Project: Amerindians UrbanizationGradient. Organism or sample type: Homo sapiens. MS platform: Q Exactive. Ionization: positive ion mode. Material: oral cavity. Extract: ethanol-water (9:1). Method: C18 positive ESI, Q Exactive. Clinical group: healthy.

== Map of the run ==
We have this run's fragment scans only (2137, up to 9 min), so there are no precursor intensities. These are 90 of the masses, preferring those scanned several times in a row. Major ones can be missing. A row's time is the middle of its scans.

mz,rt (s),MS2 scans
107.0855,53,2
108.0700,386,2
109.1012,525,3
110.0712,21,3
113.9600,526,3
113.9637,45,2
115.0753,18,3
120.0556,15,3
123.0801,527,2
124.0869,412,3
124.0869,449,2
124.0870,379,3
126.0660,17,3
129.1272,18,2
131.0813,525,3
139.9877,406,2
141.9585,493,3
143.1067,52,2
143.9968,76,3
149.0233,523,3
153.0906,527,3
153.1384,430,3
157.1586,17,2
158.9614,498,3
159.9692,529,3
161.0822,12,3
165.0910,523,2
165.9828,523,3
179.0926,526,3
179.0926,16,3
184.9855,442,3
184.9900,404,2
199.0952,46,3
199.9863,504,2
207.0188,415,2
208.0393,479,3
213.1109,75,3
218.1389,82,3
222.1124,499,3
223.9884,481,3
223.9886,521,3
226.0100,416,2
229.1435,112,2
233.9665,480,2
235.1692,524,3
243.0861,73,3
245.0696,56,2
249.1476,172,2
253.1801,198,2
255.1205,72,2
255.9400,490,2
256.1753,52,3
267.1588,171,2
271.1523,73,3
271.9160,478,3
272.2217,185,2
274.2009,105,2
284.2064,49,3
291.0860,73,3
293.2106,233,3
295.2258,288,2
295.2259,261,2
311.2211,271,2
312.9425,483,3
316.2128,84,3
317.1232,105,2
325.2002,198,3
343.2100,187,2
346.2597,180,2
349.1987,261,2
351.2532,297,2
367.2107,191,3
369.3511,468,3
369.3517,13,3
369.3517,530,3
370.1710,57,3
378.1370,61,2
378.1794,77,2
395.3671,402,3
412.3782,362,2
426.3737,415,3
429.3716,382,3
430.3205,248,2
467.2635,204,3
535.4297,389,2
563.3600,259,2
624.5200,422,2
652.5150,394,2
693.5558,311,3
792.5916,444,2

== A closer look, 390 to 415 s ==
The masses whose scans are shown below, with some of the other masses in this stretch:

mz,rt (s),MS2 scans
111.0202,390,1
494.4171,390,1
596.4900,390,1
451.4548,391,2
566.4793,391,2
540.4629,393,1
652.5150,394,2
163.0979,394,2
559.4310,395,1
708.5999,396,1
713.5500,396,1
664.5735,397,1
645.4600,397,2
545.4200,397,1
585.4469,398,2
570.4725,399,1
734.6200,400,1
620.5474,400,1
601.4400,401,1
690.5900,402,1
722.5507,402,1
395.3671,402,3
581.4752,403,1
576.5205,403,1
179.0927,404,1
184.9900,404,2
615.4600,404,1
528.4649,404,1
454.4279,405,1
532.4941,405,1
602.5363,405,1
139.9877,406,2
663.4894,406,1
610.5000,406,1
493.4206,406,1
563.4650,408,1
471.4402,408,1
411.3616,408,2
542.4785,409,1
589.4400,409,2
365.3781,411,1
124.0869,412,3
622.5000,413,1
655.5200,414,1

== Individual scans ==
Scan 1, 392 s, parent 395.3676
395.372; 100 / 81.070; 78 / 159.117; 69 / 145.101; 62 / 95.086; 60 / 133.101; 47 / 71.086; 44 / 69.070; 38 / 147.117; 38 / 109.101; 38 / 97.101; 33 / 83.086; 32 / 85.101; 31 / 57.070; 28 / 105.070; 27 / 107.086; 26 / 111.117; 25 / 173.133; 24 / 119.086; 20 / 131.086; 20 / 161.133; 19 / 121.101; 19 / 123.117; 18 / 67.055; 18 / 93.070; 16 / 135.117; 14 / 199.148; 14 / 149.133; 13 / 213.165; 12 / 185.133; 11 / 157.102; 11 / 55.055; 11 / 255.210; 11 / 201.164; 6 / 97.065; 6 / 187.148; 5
Candidate ion formulas, none certain: C29H47+ 0.88. Assuming C29H47+: peaks explained: 255.210 C19H27+, 213.165 C16H21+, 201.164 C15H21+, 199.148 C15H19+, 187.148 C14H19+, 185.133 C14H17+, 173.133 C13H17+, 161.133 C12H17+, 159.117 C12H15+, 157.102 C12H13+, 149.133 C11H17+, 147.117 C11H15+, 145.101 C11H13+, 131.086 C10H11+, 123.117 C9H15+, 119.086 C9H11+, 111.117 C8H15+, 109.101 C8H13+, 107.086 C8H11+, 105.070 C8H9+, 97.101 C7H13+, 95.086 C7H11+, 93.070 C7H9+, 85.101 C6H13+, 83.086 C6H11+, 81.070 C6H9+, 71.086 C5H11+, 69.070 C5H9+, 67.055 C5H7+, 57.070 C4H9+, 55.055 C4H7+. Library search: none.

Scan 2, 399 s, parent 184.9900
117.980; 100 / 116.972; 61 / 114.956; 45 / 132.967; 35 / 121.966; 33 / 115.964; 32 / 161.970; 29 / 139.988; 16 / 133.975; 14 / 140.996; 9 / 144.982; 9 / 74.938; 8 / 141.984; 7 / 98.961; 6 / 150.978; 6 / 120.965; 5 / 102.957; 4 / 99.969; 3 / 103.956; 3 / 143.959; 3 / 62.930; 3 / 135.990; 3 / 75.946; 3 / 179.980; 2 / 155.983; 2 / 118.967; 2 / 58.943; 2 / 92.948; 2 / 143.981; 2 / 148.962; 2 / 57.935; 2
Reads as inorganic or metal-containing ion.

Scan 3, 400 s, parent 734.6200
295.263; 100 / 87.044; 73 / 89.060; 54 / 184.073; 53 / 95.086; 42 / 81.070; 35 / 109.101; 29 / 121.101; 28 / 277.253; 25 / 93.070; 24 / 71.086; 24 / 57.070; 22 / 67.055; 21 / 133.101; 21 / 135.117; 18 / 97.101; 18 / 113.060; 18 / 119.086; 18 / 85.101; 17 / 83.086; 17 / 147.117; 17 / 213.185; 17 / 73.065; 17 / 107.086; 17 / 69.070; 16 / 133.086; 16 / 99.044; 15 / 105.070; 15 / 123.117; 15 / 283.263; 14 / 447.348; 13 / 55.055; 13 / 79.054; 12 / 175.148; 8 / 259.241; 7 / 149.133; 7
Fragments with one fitting formula: 149.133 C11H17+, 147.117 C11H15+, 123.117 C9H15+, 119.086 C9H11+, 109.101 C8H13+, 107.086 C8H11+, 105.070 C8H9+, 97.101 C7H13+, 95.086 C7H11+, 93.070 C7H9+, 89.060 C4H9O2+, 87.044 C4H7O2+, 85.101 C6H13+, 83.086 C6H11+, 81.070 C6H9+, 79.054 C6H7+, 73.065 C4H9O+, 71.086 C5H11+, 69.070 C5H9+, 67.055 C5H7+, 57.070 C4H9+, 55.055 C4H7+. Commonly read as 89.060 (polyethylene glycol unit), though other structures fit. Formula: undetermined. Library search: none.

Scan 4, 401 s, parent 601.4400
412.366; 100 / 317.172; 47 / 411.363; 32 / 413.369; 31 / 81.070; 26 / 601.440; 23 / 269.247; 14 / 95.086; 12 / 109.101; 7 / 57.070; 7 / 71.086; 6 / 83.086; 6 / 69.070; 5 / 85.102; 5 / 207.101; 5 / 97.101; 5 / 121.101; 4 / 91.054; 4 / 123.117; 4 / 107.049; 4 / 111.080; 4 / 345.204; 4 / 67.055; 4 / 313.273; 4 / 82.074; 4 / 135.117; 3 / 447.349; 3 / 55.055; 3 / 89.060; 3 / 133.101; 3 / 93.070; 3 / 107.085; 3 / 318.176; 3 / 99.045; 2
Ion C35H62NaO6+, likely [M+Na]+ of C35H62O6; structure open. Another ion of the same compound would help confirm this.
Fragment ions: 601.440 = C35H62NaO6+ precursor; 411.363 = C29H47O+; 317.172 = C17H26NaO4+; 269.247 = C17H33O2+; 207.101 = C12H15O3+; 123.117 = C9H15+; 109.101 = C8H13+; 97.101 = C7H13+; 95.086 = C7H11+; 91.054 = C7H7+; 85.102 = C6H13+; 83.086 = C6H11+; 81.070 = C6H9+; 71.086 = C5H11+; 69.070 = C5H9+; 57.070 = C4H9+

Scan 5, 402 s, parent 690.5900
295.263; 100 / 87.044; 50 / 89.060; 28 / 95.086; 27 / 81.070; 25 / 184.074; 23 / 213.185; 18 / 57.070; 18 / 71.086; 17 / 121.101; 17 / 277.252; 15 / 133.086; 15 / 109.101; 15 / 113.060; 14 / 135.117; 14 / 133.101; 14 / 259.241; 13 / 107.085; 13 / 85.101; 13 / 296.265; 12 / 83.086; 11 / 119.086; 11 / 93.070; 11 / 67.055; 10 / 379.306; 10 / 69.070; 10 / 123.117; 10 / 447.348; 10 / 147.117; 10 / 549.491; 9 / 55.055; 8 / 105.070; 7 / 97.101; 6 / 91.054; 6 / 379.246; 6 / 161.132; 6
Candidate ion formulas, none certain: C39H80NO8+ 0.62. Assuming C39H80NO8+: assigned ions: 379.306 C20H43O6+, 295.263 C19H35O2+, 277.252 C19H33O+, 259.241 C19H31+, 213.185 C13H25O2+, 161.132 C12H17+, 147.117 C11H15+, 123.117 C9H15+, 119.086 C9H11+, 113.060 C6H9O2+, 109.101 C8H13+, 107.085 C8H11+, 105.070 C8H9+, 97.101 C7H13+, 95.086 C7H11+, 93.070 C7H9+, 91.054 C7H7+, 87.044 C4H7O2+, 85.101 C6H13+, 83.086 C6H11+, 81.070 C6H9+, 71.086 C5H11+, 69.070 C5H9+, 67.055 C5H7+, 57.070 C4H9+, 55.055 C4H7+. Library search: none.

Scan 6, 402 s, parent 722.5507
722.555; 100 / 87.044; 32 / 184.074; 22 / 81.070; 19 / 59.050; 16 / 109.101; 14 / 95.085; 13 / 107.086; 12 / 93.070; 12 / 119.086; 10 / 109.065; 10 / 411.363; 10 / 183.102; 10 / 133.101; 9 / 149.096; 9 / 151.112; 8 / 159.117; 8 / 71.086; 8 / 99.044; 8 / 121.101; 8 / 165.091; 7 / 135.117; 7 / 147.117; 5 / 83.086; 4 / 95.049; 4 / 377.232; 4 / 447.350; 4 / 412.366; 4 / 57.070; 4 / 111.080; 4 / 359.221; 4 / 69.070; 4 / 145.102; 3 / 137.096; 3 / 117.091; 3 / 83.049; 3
Fragments with one fitting formula: 159.117 C12H15+, 147.117 C11H15+, 145.102 C11H13+, 119.086 C9H11+, 109.101 C8H13+, 109.065 C7H9O+, 107.086 C8H11+, 99.044 C5H7O2+, 95.085 C7H11+, 93.070 C7H9+, 87.044 C4H7O2+, 83.086 C6H11+, 83.049 C5H7O+, 81.070 C6H9+, 71.086 C5H11+, 69.070 C5H9+, 59.050 C3H7O+, 57.070 C4H9+. Formula: undetermined. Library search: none.

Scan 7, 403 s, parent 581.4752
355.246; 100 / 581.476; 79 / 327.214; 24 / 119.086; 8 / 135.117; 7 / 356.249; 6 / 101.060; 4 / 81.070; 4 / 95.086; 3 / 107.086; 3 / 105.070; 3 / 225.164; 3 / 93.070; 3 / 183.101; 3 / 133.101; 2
Fragments with one fitting formula: 119.086 C9H11+. Candidate ion formulas, none certain: C33H66NaO6+ 0.13. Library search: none.

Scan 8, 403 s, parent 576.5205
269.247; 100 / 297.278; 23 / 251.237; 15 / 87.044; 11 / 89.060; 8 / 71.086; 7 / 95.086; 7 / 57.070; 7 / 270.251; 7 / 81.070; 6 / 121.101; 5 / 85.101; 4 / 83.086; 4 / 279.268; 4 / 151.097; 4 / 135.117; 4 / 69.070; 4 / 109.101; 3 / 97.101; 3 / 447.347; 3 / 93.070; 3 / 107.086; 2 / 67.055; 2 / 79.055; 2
Candidate ion formulas, none certain: C33H70NO6+ 0.79. Top candidate: [M+NH4]+ of C33H66O6. Assuming C33H70NO6+: fragments: 297.278 C19H37O2+, 269.247 C17H33O2+, 251.237 C17H31O+, 95.086 C7H11+, 87.044 C4H7O2+, 85.101 C6H13+, 83.086 C6H11+, 81.070 C6H9+, 71.086 C5H11+, 57.070 C4H9+. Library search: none.

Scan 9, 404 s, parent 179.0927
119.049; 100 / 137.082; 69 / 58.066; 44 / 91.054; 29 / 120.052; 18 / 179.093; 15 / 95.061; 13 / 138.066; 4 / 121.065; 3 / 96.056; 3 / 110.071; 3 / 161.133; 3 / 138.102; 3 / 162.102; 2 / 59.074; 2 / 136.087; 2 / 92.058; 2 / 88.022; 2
Composition C8H11N4O+; not identified further.
Fragment ions: 179.093 = C8H11N4O+ precursor; 137.082 = C6H9N4+ loss of C2H2O; 95.061 = C5H7N2+ loss of C3H4N2O; 58.066 = C3H8N+

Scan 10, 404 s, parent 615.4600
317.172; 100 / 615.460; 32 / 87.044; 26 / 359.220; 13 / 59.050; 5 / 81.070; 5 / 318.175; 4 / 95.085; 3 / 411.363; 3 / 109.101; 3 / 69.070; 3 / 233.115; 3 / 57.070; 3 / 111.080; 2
Best ion formula, uncertain: C36H64NaO6+. The call may need more than this one scan.
Fragment ions: 615.460 = C36H64NaO6+ precursor; 359.220 = C20H32NaO4+; 317.172 = C17H26NaO4+; 87.044 = C4H7O2+; 81.070 = C6H9+; 59.050 = C3H7O+

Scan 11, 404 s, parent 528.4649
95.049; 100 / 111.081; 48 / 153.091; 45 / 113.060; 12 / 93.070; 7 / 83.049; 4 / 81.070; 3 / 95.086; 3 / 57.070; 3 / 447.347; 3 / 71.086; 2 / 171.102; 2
Fragments with one fitting formula: 93.070 C7H9+. Candidate ion formulas, none certain: C31H62NO5+ 0.46. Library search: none.

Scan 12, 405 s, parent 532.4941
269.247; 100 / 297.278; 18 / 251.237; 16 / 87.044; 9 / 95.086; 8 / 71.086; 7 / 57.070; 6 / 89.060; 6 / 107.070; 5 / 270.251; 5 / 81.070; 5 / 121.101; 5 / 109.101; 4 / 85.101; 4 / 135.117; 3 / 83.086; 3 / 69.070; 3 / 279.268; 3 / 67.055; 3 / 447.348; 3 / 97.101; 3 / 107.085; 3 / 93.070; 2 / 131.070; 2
Best ion formula, uncertain: C31H66NO5+. Another ion of the same compound would help confirm this.
Fragment ions: 269.247 = C17H33O2+; 251.237 = C17H31O+; 107.070 = C4H11O3+; 95.086 = C7H11+; 87.044 = C4H7O2+; 81.070 = C6H9+; 71.086 = C5H11+; 57.070 = C4H9+

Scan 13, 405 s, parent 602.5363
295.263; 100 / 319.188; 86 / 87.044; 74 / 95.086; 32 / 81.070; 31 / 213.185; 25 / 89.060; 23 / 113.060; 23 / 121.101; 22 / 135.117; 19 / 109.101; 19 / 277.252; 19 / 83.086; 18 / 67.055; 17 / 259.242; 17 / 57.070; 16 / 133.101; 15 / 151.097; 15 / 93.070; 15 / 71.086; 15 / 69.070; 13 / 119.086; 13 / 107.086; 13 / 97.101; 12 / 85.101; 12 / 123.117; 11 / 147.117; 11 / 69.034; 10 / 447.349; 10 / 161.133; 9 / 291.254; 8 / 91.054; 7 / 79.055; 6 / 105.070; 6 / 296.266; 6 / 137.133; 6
Fragments with one fitting formula: 161.133 C12H17+, 147.117 C11H15+, 137.133 C10H17+, 123.117 C9H15+, 119.086 C9H11+, 109.101 C8H13+, 107.086 C8H11+, 105.070 C8H9+, 97.101 C7H13+, 95.086 C7H11+, 93.070 C7H9+, 91.054 C7H7+, 89.060 C4H9O2+, 87.044 C4H7O2+, 85.101 C6H13+, 83.086 C6H11+, 81.070 C6H9+, 79.055 C6H7+, 71.086 C5H11+, 69.070 C5H9+, 69.034 C4H5O+, 67.055 C5H7+, 57.070 C4H9+. Commonly read as 89.060 (polyethylene glycol unit), though other structures fit. Formula: undetermined. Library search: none.

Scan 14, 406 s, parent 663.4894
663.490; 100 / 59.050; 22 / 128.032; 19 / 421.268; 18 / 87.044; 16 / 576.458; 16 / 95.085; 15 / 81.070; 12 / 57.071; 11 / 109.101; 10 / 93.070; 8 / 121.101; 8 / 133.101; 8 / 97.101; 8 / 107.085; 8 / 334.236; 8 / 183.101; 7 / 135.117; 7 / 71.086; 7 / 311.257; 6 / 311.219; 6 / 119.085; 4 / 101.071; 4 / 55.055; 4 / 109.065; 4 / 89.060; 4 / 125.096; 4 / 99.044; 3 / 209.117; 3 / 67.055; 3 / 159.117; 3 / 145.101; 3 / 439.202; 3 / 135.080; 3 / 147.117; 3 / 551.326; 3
Best ion formula, uncertain: C36H68N2NaO7+. Another ion of the same compound would help confirm this.
Fragment ions: 663.490 = C36H68N2NaO7+ precursor; 576.458 = C33H63NNaO5+ loss of C3H5NO2; 421.268 = C21H38N2NaO5+; 334.236 = C18H33NNaO3+; 209.117 = C12H17O3+; 183.101 = C10H15O3+; 159.117 = C12H15+; 147.117 = C11H15+; 145.101 = C11H13+; 135.080 = C9H11O+; 128.032 = C3H7NNaO3+; 125.096 = C8H13O+; 119.085 = C9H11+; 109.101 = C8H13+; 109.065 = C7H9O+; 107.085 = C8H11+; 101.071 = C4H9N2O+; 99.044 = C5H7O2+; 97.101 = C7H13+; 95.085 = C7H11+; 93.070 = C7H9+; 87.044 = C4H7O2+; 81.070 = C6H9+; 71.086 = C5H11+; 67.055 = C5H7+; 59.050 = C3H7O+; 57.071 = C4H9+; 55.055 = C4H7+

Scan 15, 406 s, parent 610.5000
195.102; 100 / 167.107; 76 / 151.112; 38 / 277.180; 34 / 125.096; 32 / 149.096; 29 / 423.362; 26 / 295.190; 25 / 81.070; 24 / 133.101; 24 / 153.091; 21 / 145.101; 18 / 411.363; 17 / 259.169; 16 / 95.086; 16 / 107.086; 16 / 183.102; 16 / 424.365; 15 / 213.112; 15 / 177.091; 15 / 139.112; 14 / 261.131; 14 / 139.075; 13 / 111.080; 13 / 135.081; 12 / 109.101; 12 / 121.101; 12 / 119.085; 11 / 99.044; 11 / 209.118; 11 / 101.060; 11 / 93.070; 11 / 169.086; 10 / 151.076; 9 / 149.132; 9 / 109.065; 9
Fragments with one fitting formula: 149.132 C11H17+, 145.101 C11H13+, 135.081 C9H11O+, 119.085 C9H11+, 109.101 C8H13+, 107.086 C8H11+, 101.060 C5H9O2+, 99.044 C5H7O2+, 95.086 C7H11+, 93.070 C7H9+, 81.070 C6H9+. Formula: undetermined. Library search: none.

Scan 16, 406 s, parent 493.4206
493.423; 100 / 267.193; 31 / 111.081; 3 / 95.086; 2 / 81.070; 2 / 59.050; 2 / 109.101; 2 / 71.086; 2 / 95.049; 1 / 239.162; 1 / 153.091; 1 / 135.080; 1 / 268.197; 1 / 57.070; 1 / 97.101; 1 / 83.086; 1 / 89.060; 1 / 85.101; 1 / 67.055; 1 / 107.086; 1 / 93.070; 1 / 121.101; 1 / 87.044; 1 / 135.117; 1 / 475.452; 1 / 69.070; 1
Fragments with one fitting formula: 111.081 C7H11O+, 109.101 C8H13+, 95.086 C7H11+, 81.070 C6H9+, 71.086 C5H11+, 59.050 C3H7O+. Formula: undetermined. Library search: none.

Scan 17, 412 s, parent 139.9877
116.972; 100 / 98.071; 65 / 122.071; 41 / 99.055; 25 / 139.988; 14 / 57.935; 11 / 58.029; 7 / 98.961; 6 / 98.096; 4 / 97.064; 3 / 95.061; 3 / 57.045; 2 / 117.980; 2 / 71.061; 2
Reads as inorganic or metal-containing ion. This scan alone may not settle the call.

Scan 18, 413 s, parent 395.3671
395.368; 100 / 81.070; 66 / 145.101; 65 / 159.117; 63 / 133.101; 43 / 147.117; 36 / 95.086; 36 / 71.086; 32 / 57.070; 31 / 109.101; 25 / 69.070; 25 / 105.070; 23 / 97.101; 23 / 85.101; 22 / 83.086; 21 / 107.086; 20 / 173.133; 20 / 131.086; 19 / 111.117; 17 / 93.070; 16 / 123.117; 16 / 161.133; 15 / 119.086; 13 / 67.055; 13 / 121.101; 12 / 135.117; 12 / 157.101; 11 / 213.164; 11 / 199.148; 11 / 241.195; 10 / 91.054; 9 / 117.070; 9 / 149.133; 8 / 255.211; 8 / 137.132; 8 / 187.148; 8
Ion C29H47+, likely [M+H-2H2O]+ of C29H50O2; structure open. Likely class: Steroids and steroid derivatives.
Fragment ions: 395.368 = C29H47+ precursor; 255.211 = C19H27+; 241.195 = C18H25+; 213.164 = C16H21+; 199.148 = C15H19+; 187.148 = C14H19+; 173.133 = C13H17+; 161.133 = C12H17+; 159.117 = C12H15+; 157.101 = C12H13+; 149.133 = C11H17+; 147.117 = C11H15+; 145.101 = C11H13+; 137.132 = C10H17+; 131.086 = C10H11+; 123.117 = C9H15+; 119.086 = C9H11+; 117.070 = C9H9+; 111.117 = C8H15+; 109.101 = C8H13+; 107.086 = C8H11+; 105.070 = C8H9+; 97.101 = C7H13+; 95.086 = C7H11+; 93.070 = C7H9+; 91.054 = C7H7+; 85.101 = C6H13+; 83.086 = C6H11+; 81.070 = C6H9+; 71.086 = C5H11+; 69.070 = C5H9+; 67.055 = C5H7+; 57.070 = C4H9+

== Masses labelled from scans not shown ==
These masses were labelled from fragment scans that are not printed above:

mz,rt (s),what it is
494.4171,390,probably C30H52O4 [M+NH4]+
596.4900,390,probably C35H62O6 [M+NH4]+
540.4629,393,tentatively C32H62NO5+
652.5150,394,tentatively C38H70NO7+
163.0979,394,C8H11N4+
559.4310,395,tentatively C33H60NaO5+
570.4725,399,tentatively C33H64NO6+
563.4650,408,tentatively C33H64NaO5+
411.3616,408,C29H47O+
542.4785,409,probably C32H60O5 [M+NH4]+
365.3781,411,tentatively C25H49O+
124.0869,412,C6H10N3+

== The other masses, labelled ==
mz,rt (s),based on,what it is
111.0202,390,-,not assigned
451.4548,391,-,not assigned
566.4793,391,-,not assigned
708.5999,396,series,"likely a PEG-type polymer or detergent, in a series 44.026 Da apart in neutral mass"
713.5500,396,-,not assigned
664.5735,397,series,"likely a PEG-type polymer or detergent, in a series 44.026 Da apart in neutral mass"
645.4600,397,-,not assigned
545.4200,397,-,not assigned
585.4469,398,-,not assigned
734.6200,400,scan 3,not assigned
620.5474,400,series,"likely a PEG-type polymer or detergent, in a series 44.026 Da apart in neutral mass"
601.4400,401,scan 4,probably C35H62O6 [M+Na]+
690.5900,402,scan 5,not assigned
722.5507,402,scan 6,not assigned
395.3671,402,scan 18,probably C29H50O2 [M+H-2H2O]+
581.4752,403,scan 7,not assigned
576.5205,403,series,"likely a PEG-type polymer or detergent, in a series 44.026 Da apart in neutral mass"
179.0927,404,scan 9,C8H11N4O+
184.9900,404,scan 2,probably an inorganic or metal-containing ion
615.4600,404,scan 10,tentatively C36H64NaO6+
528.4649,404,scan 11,not assigned
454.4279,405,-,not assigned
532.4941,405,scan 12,"tentatively C31H66NO5+, in a PEG-type series, so probably a contaminant"
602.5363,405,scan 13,not assigned
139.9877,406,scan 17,probably an inorganic or metal-containing ion
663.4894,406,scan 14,tentatively C36H68N2NaO7+
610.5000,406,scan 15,not assigned
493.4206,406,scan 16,not assigned
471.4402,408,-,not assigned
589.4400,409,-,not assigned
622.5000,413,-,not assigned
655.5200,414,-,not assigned